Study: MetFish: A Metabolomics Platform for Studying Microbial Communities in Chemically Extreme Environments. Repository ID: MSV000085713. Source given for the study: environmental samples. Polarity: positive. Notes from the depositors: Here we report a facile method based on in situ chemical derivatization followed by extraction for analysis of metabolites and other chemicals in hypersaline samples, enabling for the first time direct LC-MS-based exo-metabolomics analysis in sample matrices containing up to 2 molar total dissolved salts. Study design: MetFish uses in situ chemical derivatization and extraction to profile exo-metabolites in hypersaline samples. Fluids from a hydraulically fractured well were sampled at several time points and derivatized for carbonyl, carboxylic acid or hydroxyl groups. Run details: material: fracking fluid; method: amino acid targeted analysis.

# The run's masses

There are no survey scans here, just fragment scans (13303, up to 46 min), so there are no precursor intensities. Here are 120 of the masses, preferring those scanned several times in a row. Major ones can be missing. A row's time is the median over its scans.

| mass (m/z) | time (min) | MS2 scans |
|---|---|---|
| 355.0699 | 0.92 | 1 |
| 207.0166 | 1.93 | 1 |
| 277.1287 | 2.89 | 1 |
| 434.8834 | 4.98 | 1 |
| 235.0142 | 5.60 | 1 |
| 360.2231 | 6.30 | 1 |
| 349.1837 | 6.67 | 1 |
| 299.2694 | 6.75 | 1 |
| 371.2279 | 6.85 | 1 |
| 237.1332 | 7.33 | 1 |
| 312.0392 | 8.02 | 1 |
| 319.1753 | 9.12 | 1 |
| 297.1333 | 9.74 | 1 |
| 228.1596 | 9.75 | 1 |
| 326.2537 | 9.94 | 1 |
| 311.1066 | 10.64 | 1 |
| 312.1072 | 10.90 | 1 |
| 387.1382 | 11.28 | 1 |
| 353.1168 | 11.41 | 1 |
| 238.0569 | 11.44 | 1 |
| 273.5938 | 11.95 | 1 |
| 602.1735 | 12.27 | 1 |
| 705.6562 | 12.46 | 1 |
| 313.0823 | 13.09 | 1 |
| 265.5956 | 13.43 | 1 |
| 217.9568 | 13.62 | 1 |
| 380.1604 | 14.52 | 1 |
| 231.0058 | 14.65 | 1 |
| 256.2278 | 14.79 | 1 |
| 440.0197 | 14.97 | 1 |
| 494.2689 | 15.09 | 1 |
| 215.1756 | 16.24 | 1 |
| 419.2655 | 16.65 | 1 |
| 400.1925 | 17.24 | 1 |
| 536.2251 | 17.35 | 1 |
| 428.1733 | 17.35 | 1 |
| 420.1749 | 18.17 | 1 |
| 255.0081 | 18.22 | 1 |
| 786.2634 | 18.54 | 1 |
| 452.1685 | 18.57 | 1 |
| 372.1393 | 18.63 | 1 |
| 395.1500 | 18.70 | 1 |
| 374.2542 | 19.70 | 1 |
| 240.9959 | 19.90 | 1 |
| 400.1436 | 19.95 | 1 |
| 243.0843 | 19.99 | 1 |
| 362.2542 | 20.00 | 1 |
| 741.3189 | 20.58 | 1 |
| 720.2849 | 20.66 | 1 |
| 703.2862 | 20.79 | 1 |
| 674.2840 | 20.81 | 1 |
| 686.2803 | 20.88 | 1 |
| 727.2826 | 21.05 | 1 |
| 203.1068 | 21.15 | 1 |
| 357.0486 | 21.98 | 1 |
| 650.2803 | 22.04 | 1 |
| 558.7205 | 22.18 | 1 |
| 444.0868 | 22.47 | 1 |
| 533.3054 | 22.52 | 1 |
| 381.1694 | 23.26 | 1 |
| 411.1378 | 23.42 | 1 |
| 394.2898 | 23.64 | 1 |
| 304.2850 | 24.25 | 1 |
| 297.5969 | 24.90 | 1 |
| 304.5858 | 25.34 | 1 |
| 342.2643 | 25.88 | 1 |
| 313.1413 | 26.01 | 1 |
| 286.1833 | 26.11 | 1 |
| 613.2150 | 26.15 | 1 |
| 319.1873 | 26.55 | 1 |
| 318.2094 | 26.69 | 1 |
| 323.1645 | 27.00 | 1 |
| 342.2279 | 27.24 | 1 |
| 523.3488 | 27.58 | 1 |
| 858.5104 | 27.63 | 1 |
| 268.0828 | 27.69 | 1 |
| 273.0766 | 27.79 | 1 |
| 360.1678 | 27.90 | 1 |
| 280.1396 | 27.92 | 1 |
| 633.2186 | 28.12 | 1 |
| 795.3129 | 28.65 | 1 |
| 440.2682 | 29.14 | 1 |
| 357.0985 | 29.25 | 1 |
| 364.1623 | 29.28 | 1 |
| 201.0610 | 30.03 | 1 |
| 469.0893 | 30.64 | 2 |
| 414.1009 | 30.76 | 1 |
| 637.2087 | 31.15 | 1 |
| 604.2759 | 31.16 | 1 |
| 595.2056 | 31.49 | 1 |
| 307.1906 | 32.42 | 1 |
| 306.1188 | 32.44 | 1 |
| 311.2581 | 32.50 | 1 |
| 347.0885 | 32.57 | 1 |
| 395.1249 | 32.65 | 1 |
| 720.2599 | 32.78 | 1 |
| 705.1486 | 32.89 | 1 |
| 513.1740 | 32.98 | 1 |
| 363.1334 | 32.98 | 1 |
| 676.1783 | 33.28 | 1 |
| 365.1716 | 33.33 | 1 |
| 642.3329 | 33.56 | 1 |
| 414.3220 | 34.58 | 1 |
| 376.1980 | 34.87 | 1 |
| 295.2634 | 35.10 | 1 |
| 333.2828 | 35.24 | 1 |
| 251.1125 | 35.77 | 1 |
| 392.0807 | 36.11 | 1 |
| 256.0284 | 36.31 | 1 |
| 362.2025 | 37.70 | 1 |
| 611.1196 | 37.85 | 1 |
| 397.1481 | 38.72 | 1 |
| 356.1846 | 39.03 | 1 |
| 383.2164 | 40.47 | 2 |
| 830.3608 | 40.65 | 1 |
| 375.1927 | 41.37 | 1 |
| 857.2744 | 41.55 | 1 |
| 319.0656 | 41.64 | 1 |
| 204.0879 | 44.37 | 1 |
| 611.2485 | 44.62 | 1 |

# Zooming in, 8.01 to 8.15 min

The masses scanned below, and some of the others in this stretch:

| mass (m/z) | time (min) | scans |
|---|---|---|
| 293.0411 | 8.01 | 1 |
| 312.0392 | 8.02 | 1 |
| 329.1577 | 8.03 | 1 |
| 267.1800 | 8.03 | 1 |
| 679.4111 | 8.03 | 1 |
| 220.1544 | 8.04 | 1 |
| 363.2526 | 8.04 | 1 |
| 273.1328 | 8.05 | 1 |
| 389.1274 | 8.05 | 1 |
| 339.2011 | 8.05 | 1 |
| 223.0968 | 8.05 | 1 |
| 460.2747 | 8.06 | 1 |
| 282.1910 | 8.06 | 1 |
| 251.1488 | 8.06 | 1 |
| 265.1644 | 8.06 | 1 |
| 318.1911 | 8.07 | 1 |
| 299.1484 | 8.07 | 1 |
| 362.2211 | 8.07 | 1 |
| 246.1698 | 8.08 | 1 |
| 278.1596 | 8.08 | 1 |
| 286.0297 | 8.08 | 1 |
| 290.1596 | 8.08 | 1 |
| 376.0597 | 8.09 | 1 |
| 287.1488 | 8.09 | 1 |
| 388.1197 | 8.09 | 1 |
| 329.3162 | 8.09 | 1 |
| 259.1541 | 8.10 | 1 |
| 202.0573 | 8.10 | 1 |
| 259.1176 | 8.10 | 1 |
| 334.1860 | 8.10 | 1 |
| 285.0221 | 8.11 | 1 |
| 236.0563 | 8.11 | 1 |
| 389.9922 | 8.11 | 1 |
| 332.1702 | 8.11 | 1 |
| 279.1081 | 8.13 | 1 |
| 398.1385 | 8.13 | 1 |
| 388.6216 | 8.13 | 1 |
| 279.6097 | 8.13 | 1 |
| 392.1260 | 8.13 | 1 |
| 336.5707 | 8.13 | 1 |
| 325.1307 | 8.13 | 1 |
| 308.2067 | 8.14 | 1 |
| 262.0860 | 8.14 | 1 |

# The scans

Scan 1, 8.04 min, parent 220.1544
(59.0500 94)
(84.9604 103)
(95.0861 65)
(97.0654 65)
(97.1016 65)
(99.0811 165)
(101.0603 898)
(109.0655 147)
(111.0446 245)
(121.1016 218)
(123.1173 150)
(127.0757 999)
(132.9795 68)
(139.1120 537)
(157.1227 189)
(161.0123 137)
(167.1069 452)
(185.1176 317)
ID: C10H22NO4+; most likely C10H18O4 as [M+NH4]+. No structure assigned. Confidence 0.96.
Peak assignments:
  59.0500 C3H7O+
  95.0861 C7H11+
  97.0654 C6H9O+
  97.1016 C7H13+
  99.0811 C6H11O+
  101.0603 C5H9O2+
  109.0655 C7H9O+
  111.0446 C6H7O2+
  121.1016 C9H13+
  123.1173 C9H15+
  127.0757 C7H11O2+
  139.1120 C9H15O+
  157.1227 C9H17O2+ (CH5NO2 lost)
  167.1069 C10H15O2+ (2 H2O + NH3 lost)
  185.1176 C10H17O3+ (H2O + NH3 lost)

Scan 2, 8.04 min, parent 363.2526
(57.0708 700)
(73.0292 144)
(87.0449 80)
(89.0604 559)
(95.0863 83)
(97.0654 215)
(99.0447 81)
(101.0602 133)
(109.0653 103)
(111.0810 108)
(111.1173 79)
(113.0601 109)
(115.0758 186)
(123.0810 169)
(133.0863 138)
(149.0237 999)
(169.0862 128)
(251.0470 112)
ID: Tentative composition C22H35O4+. Confidence 0.54.
Peak assignments:
  57.0708 C4H9+
  73.0292 C3H5O2+
  87.0449 C4H7O2+
  95.0863 C7H11+
  97.0654 C6H9O+
  99.0447 C5H7O2+
  101.0602 C5H9O2+
  109.0653 C7H9O+
  111.0810 C7H11O+
  111.1173 C8H15+
  113.0601 C6H9O2+
  115.0758 C6H11O2+
  123.0810 C8H11O+
  149.0237 C8H5O3+
  169.0862 C9H13O3+

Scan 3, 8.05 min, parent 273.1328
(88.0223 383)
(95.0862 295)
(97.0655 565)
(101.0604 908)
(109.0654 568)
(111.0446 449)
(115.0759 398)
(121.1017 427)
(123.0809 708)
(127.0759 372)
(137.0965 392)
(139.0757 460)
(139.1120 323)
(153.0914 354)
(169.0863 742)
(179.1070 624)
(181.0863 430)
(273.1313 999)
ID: Neutral losses: C6H10O4 to 127.0759. Fragments with one fitting formula: 137.0965 C9H13O+, 127.0759 C7H11O2+, 123.0809 C8H11O+, 121.1017 C9H13+, 115.0759 C6H11O2+, 111.0446 C6H7O2+, 109.0654 C7H9O+, 101.0604 C5H9O2+, 97.0655 C6H9O+, 95.0862 C7H11+. Ranked ion formulas (unconfirmed): C13H21O6+, score 0.49. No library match.

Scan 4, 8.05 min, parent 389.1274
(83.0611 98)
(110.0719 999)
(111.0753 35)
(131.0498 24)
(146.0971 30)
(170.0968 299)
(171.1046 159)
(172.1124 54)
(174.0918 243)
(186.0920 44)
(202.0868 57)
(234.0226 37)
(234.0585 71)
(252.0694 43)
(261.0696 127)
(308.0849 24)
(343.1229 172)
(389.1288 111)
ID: Likely CN(C)c1cccc2c(S(=O)(=O)NC(Cc3cnc[nH]3)C(=O)O)cccc12 (C18H20N4O4S, [M+H]+). Confidence 0.72. Likely class: Naphthalenes.
Peak assignments:
  83.0611 C4H7N2+ (piece *Cc1cnc[nH]1)
  110.0719 C5H8N3+ histidine immonium
  172.1124 C12H14N+ (piece *c1cccc2c(N(C)C)cccc12)
  186.0920 C12H12NO+
  202.0868 C12H12NO2+
  252.0694 C12H14NO3S+
  261.0696 C13H13N2O2S+
  343.1229 C17H19N4O2S+ (CH2O2 lost)
  389.1288 precursor
Possible structures for C18H20N4O4S [M+H]+ (probability):
  CN(C)c1cccc2c(S(=O)(=O)NC(Cc3cnc[nH]3)C(=O)O)cccc12, p=72%
  other, p=28%

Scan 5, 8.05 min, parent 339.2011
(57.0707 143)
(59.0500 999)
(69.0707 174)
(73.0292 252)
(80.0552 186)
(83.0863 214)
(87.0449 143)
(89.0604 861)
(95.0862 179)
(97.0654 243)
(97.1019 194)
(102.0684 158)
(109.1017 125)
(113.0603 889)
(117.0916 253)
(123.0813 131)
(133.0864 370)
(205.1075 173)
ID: Tentative composition C15H31O8+. Confidence 0.78.
Peak assignments:
  57.0707 C4H9+
  59.0500 C3H7O+
  69.0707 C5H9+
  73.0292 C3H5O2+
  83.0863 C6H11+
  87.0449 C4H7O2+
  89.0604 C4H9O2+
  95.0862 C7H11+
  97.0654 C6H9O+
  97.1019 C7H13+
  109.1017 C8H13+
  113.0603 C6H9O2+
  117.0916 C6H13O2+
  123.0813 C8H11O+
  133.0864 C6H13O3+
  205.1075 C9H17O5+

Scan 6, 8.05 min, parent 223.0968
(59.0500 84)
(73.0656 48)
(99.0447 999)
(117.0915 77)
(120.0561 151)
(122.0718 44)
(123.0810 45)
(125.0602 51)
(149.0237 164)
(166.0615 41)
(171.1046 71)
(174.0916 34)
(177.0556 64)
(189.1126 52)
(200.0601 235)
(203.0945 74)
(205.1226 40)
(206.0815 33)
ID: Ion formula C12H15O4+; adduct and structure open. Confidence 0.99.
Peak assignments:
  59.0500 C3H7O+
  73.0656 C4H9O+
  99.0447 C5H7O2+
  123.0810 C8H11O+
  125.0602 C7H9O2+ (C5H6O2 lost)
  149.0237 C8H5O3+ (C4H10O lost)
  177.0556 C10H9O3+ (C2H6O lost)

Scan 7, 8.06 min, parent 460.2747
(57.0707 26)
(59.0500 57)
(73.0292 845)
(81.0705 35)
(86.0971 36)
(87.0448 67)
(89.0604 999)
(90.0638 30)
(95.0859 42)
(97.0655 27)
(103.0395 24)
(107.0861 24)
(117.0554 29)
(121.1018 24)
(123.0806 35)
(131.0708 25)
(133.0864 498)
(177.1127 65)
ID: C19H42NO11+; most likely C19H38O11 as [M+NH4]+. No structure assigned. Confidence 0.93. Likely class: Carboxylic acids and derivatives.
Peak assignments:
  59.0500 C3H7O+
  73.0292 C3H5O2+
  87.0448 C4H7O2+
  89.0604 C4H9O2+
  95.0859 C7H11+
  133.0864 C6H13O3+
  177.1127 C8H17O4+
Possible structures for C19H38O11 [M+NH4]+ (probability):
  O=COCCOCCOCCOCCOCCOCCOCCOCCOCCO (in silico), p=21%
  other, p=79%

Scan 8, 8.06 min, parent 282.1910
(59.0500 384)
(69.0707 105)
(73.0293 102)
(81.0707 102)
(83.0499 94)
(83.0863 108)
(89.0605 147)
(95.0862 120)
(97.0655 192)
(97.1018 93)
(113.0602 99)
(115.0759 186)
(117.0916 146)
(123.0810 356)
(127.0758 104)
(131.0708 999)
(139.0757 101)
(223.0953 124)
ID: Tentative composition C12H28NO6+. This ion alone may not settle the call. Confidence 0.62.
Peak assignments:
  59.0500 C3H7O+
  69.0707 C5H9+
  73.0293 C3H5O2+
  81.0707 C6H9+
  83.0499 C5H7O+
  83.0863 C6H11+
  89.0605 C4H9O2+
  95.0862 C7H11+
  97.0655 C6H9O+
  97.1018 C7H13+
  113.0602 C6H9O2+
  115.0759 C6H11O2+
  117.0916 C6H13O2+
  123.0810 C8H11O+
  127.0758 C7H11O2+
  131.0708 C6H11O3+
  139.0757 C8H11O2+

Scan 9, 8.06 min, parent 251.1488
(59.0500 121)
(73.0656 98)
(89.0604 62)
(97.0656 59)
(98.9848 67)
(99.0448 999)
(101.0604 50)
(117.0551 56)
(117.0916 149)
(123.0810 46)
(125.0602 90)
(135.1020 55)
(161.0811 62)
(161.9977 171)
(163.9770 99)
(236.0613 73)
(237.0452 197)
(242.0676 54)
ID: Fragments with one fitting formula: 135.1020 C6H15O3+, 117.0916 C6H13O2+, 117.0551 C5H9O3+, 101.0604 C5H9O2+, 97.0656 C6H9O+, 89.0604 C4H9O2+, 73.0656 C4H9O+, 59.0500 C3H7O+. Ranked ion formulas (unconfirmed): C11H23O6+, score 0.36. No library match.

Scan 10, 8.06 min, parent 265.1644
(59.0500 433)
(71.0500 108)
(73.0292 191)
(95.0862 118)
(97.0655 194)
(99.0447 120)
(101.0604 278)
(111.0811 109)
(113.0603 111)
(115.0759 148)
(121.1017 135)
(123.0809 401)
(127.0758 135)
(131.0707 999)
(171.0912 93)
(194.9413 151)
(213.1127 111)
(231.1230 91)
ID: C12H25O6+; most likely C12H24O6 as [M+H]+. No structure assigned. Confidence 0.71.
Peak assignments:
  59.0500 C3H7O+
  71.0500 C4H7O+
  73.0292 C3H5O2+
  95.0862 C7H11+
  97.0655 C6H9O+
  99.0447 C5H7O2+
  101.0604 C5H9O2+
  111.0811 C7H11O+
  113.0603 C6H9O2+
  115.0759 C6H11O2+
  121.1017 C9H13+
  123.0809 C8H11O+
  127.0758 C7H11O2+
  131.0707 C6H11O3+
  213.1127 C11H17O4+
  231.1230 C11H19O5+

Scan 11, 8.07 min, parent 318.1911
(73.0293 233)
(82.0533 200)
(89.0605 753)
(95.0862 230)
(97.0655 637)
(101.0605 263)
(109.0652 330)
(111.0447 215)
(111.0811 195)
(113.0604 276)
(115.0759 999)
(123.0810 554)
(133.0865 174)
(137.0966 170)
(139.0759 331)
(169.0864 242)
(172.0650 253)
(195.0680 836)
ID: C15H28NO6+; most likely C15H24O6 as [M+NH4]+. No structure assigned. This scan alone may not settle the call. Confidence 0.84.
Peak assignments:
  73.0293 C3H5O2+
  89.0605 C4H9O2+
  95.0862 C7H11+
  97.0655 C6H9O+
  101.0605 C5H9O2+
  109.0652 C7H9O+
  111.0447 C6H7O2+
  111.0811 C7H11O+
  113.0604 C6H9O2+
  115.0759 C6H11O2+
  123.0810 C8H11O+
  133.0865 C6H13O3+
  137.0966 C9H13O+
  139.0759 C8H11O2+
  169.0864 C9H13O3+

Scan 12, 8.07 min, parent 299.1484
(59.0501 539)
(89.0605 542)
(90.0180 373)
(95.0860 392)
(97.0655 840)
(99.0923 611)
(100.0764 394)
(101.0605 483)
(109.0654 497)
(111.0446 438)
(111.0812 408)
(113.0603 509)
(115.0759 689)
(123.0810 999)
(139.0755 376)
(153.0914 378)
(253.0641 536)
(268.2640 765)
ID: C15H23O6+; most likely C15H22O6 as [M+H]+. No structure assigned. Confidence 0.92.
Peak assignments:
  59.0501 C3H7O+
  89.0605 C4H9O2+
  95.0860 C7H11+
  97.0655 C6H9O+
  101.0605 C5H9O2+
  109.0654 C7H9O+
  111.0446 C6H7O2+
  111.0812 C7H11O+
  113.0603 C6H9O2+
  115.0759 C6H11O2+
  123.0810 C8H11O+
  139.0755 C8H11O2+
  153.0914 C9H13O2+

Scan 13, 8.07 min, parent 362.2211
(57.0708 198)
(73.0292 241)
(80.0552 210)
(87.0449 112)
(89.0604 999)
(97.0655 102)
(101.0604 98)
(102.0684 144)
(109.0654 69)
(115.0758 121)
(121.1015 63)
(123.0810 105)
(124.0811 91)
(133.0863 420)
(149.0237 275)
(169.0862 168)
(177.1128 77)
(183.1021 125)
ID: Fragments with one fitting formula: 133.0863 C6H13O3+, 123.0810 C8H11O+, 121.1015 C9H13+, 115.0758 C6H11O2+, 109.0654 C7H9O+, 101.0604 C5H9O2+, 97.0655 C6H9O+, 89.0604 C4H9O2+, 87.0449 C4H7O2+, 73.0292 C3H5O2+, 57.0708 C4H9+. Often a marker: 133.0863 (polyethylene glycol unit), 89.0604 (polyethylene glycol unit); isomers are possible. Formula: undetermined. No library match.

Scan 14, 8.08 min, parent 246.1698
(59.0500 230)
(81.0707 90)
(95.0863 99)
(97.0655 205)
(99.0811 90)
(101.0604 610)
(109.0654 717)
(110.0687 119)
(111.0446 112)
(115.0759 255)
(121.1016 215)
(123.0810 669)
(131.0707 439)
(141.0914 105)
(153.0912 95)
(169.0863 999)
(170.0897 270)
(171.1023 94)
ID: C12H24NO4+; most likely C12H20O4 as [M+NH4]+. No structure assigned. Confidence 0.84.
Peak assignments:
  59.0500 C3H7O+
  81.0707 C6H9+
  95.0863 C7H11+
  97.0655 C6H9O+
  99.0811 C6H11O+
  101.0604 C5H9O2+
  109.0654 C7H9O+
  111.0446 C6H7O2+
  115.0759 C6H11O2+
  121.1016 C9H13+
  123.0810 C8H11O+
  131.0707 C6H11O3+
  141.0914 C8H13O2+
  153.0912 C9H13O2+
  169.0863 C9H13O3+

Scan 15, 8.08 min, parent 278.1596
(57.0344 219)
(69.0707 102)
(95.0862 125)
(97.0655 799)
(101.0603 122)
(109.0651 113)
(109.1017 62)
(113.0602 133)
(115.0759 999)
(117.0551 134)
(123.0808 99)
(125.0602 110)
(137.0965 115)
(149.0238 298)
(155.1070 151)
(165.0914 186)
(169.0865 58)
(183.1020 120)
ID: C12H24NO6+; most likely C12H20O6 as [M+NH4]+. No structure assigned. Confidence 0.88.
Peak assignments:
  57.0344 C3H5O+
  69.0707 C5H9+
  95.0862 C7H11+
  97.0655 C6H9O+
  101.0603 C5H9O2+
  109.0651 C7H9O+
  109.1017 C8H13+
  113.0602 C6H9O2+
  115.0759 C6H11O2+
  117.0551 C5H9O3+
  123.0808 C8H11O+
  125.0602 C7H9O2+
  137.0965 C9H13O+
  149.0238 C8H5O3+
  155.1070 C9H15O2+
  165.0914 C10H13O2+
  169.0865 C9H13O3+
  183.1020 C10H15O3+

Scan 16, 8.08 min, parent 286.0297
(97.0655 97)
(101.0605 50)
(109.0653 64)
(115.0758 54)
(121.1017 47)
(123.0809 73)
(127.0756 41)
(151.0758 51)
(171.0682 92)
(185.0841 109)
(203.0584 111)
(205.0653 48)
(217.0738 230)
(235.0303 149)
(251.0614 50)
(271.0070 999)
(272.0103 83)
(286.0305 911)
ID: Ranked ion formulas (unconfirmed): C12H13ClNO3S+, score 0.26. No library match.

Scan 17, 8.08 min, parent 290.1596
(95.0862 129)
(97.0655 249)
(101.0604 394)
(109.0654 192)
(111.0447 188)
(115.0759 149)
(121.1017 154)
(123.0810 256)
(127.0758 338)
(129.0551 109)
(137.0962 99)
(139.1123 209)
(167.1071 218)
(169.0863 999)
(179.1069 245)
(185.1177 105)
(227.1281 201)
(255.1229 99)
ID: C13H24NO6+; most likely C13H20O6 as [M+NH4]+. No structure assigned. Confidence 0.91.
Peak assignments:
  95.0862 C7H11+
  97.0655 C6H9O+
  101.0604 C5H9O2+
  109.0654 C7H9O+
  111.0447 C6H7O2+
  115.0759 C6H11O2+
  121.1017 C9H13+
  123.0810 C8H11O+
  127.0758 C7H11O2+
  129.0551 C6H9O3+
  137.0962 C9H13O+
  139.1123 C9H15O+
  167.1071 C10H15O2+
  169.0863 C9H13O3+
  179.1069 C11H15O2+
  185.1177 C10H17O3+
  227.1281 C12H19O4+ (CH5NO2 lost)

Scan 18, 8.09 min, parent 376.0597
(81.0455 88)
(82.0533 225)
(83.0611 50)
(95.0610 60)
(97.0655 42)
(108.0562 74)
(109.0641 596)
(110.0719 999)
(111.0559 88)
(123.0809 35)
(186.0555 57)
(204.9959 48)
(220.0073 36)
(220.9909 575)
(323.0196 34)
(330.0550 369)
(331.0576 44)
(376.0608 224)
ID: Neutral losses: CH2O2 to 330.0550. Ranked ion formulas (unconfirmed): C16H14N3O6S+, score 0.69. If right, neutral C16H13N3O6S, [M+H]+. If C16H14N3O6S+: assigned product ions: 330.0550 C15H12N3O4S+, 111.0559 C5H7N2O+, 110.0719 C5H8N3+, 108.0562 C5H6N3+, 97.0655 C6H9O+, 95.0610 C5H7N2+, 83.0611 C4H7N2+, 81.0455 C4H5N2+. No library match.

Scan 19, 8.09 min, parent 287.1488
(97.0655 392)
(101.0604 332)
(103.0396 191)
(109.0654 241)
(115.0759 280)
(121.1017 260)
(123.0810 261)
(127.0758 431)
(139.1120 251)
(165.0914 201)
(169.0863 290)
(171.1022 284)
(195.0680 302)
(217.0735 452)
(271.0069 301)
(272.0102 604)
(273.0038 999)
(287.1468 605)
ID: Fragments with one fitting formula: 127.0758 C7H11O2+, 123.0810 C8H11O+, 121.1017 C9H13+, 115.0759 C6H11O2+, 109.0654 C7H9O+, 103.0396 C4H7O3+, 101.0604 C5H9O2+, 97.0655 C6H9O+. Formula: undetermined. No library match.

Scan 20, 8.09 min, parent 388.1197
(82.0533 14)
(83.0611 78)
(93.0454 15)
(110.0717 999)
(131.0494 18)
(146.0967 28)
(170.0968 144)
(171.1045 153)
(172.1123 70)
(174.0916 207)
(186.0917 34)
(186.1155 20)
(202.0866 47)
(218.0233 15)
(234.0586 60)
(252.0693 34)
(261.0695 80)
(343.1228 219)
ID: Fragments with one fitting formula: 172.1123 C12H14N+, 110.0717 C5H8N3+, 83.0611 C4H7N2+. Often a marker: 110.0717 (histidine immonium); isomers are possible. Formula: undetermined. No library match.

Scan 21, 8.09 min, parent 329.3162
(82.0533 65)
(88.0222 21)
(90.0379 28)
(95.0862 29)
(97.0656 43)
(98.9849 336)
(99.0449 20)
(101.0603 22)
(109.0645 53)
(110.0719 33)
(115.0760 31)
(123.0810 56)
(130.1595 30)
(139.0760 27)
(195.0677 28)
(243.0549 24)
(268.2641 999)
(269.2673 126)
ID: [M+H]+ of C19H40N2O2; a weak lead is N,N-dimethyl-3-(tetradecanoylamino)propan-1-amine oxide, CCCCCCCCCCCCCC(=O)NCCC[N+](C)(C)[O-] or something close to it. Confidence 0.66.
Peak assignments:
  97.0656 C6H9O+
  109.0645 C7H9O+
  123.0810 C8H11O+
  268.2641 C17H34NO+ (C2H7NO lost)

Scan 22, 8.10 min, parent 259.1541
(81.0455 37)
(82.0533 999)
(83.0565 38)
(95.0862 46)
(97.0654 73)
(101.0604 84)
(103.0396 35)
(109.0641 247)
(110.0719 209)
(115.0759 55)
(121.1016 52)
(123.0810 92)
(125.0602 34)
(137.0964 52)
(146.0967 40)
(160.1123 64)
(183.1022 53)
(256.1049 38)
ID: Tentative composition C13H23O5+. This spectrum alone may not be enough to confirm it. Some main peaks are unassigned, so the spectrum may be mixed.

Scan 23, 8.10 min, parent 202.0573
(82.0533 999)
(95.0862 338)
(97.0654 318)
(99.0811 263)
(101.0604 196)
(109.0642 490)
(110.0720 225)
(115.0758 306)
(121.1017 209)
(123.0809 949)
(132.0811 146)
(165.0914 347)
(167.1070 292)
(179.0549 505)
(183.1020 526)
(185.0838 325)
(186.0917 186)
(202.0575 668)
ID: Formula: undetermined. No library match.

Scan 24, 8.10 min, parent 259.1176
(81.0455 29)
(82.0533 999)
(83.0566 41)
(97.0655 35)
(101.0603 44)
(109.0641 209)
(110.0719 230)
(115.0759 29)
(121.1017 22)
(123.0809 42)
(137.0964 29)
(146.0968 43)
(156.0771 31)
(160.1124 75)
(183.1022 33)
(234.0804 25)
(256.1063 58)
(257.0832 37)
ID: Fragments with one fitting formula: 160.1124 C11H14N+, 110.0719 C5H8N3+. Often a marker: 110.0719 (histidine immonium); isomers are possible. Formula: undetermined. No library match.

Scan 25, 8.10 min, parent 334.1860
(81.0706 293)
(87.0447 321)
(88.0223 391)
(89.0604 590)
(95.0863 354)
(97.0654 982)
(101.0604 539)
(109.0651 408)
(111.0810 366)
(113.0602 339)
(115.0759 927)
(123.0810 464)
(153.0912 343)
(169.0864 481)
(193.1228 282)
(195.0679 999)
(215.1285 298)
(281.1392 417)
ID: Fragments with one fitting formula: 123.0810 C8H11O+, 115.0759 C6H11O2+, 113.0602 C6H9O2+, 111.0810 C7H11O+, 109.0651 C7H9O+, 101.0604 C5H9O2+, 97.0654 C6H9O+, 95.0863 C7H11+, 89.0604 C4H9O2+, 87.0447 C4H7O2+, 81.0706 C6H9+. Often a marker: 89.0604 (polyethylene glycol unit); isomers are possible. Formula: undetermined. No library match.

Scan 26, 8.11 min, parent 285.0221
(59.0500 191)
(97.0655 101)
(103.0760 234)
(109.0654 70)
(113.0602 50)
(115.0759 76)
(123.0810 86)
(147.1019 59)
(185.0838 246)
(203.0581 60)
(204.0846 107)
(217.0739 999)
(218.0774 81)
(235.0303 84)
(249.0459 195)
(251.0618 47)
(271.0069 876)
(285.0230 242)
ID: Reads as metal adduct ion. Confidence 0.50.

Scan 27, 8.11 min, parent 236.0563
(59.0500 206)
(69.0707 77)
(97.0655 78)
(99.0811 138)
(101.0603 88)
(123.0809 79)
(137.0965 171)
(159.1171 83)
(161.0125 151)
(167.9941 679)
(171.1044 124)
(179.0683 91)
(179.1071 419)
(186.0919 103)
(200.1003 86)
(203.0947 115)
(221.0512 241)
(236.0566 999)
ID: Neutral losses: C5H8 to 167.9941. Formula: undetermined. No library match.

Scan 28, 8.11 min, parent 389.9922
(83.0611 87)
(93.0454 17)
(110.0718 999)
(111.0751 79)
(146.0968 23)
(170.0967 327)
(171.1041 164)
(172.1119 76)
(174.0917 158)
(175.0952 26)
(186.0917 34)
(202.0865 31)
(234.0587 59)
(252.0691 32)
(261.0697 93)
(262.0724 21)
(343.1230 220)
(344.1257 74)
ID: Fragments with one fitting formula: 110.0718 C5H8N3+, 83.0611 C4H7N2+. Often a marker: 110.0718 (histidine immonium); isomers are possible. Ranked ion formulas (unconfirmed): C16H13BrN3O2S+, score 0.09. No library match.

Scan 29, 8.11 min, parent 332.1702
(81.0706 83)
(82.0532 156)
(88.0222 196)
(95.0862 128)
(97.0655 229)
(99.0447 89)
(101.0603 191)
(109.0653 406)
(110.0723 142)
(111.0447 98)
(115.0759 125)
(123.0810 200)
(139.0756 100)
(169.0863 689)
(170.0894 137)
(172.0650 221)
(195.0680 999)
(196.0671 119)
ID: Tentative composition C15H26NO7+. Confidence 0.51.
Peak assignments:
  81.0706 C6H9+
  95.0862 C7H11+
  97.0655 C6H9O+
  99.0447 C5H7O2+
  101.0603 C5H9O2+
  109.0653 C7H9O+
  111.0447 C6H7O2+
  115.0759 C6H11O2+
  123.0810 C8H11O+
  139.0756 C8H11O2+
  169.0863 C9H13O3+

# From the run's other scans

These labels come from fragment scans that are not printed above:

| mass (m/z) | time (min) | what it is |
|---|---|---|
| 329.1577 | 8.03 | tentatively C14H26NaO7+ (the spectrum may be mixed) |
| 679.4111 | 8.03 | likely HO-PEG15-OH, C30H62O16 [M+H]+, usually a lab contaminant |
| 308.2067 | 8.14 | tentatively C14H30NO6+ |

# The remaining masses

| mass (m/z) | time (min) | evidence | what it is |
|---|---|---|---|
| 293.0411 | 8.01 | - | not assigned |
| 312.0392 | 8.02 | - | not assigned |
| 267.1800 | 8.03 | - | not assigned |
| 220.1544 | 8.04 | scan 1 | probably C10H18O4 [M+NH4]+ |
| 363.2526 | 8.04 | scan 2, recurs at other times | tentatively C22H35O4+ (perhaps background, or a peak's tail) |
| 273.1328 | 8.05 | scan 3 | not assigned |
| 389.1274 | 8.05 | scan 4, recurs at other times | likely CN(C)c1cccc2c(S(=O)(=O)NC(Cc3cnc[nH]3)C(=O)O)cccc12, C18H20N4O4S [M+H]+ (perhaps background, or a peak's tail) |
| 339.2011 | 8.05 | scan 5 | tentatively C15H31O8+ |
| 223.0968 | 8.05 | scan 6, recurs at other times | C12H15O4+ (perhaps background, or a peak's tail) |
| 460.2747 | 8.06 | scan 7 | probably C19H38O11 [M+NH4]+ |
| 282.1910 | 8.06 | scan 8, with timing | probably [M+NH4]+ of the molecule that gives 265.1644 (C12H24O6) |
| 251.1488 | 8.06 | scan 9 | not assigned |
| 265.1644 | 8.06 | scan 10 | probably C12H24O6 [M+H]+ |
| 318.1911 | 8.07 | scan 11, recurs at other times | probably C15H24O6 [M+NH4]+ (perhaps background, or a peak's tail) |
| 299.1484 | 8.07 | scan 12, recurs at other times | probably C15H22O6 [M+H]+ (perhaps background, or a peak's tail) |
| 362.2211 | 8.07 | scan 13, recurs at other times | not assigned (perhaps background, or a peak's tail) |
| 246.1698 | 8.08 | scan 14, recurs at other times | probably C12H20O4 [M+NH4]+ (perhaps background, or a peak's tail) |
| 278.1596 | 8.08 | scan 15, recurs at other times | probably C12H20O6 [M+NH4]+ (perhaps background, or a peak's tail) |
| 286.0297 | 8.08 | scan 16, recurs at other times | not assigned (perhaps background, or a peak's tail) |
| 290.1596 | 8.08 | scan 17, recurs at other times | probably C13H20O6 [M+NH4]+ (perhaps background, or a peak's tail) |
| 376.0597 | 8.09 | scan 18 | not assigned |
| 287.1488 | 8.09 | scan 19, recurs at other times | not assigned (perhaps background, or a peak's tail) |
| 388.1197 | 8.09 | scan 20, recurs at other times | not assigned (perhaps background, or a peak's tail) |
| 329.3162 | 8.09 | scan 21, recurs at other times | tentatively N,N-dimethyl-3-(tetradecanoylamino)propan-1-amine oxide or an isomer, C19H40N2O2 [M+H]+, usually a lab contaminant (perhaps background, or a peak's tail) |
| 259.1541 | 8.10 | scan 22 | tentatively C13H23O5+ (the spectrum may be mixed) |
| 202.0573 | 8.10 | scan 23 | not assigned |
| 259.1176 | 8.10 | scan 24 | not assigned |
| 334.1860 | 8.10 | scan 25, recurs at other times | not assigned (perhaps background, or a peak's tail) |
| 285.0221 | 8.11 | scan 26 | probably a metal adduct ion |
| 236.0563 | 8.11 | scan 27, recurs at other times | not assigned (perhaps background, or a peak's tail) |
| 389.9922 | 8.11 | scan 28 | not assigned |
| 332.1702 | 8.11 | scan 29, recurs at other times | tentatively C15H26NO7+ (perhaps background, or a peak's tail) |
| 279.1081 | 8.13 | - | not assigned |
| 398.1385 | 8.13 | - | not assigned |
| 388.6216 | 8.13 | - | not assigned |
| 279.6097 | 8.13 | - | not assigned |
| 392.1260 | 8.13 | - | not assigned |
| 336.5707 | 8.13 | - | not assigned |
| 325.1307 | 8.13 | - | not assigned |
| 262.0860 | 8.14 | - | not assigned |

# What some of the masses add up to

- At 8.06 min, 2 masses probably come from one molecule, C12H24O6: 265.1644 [M+H]+ and 282.1910 [M+NH4]+.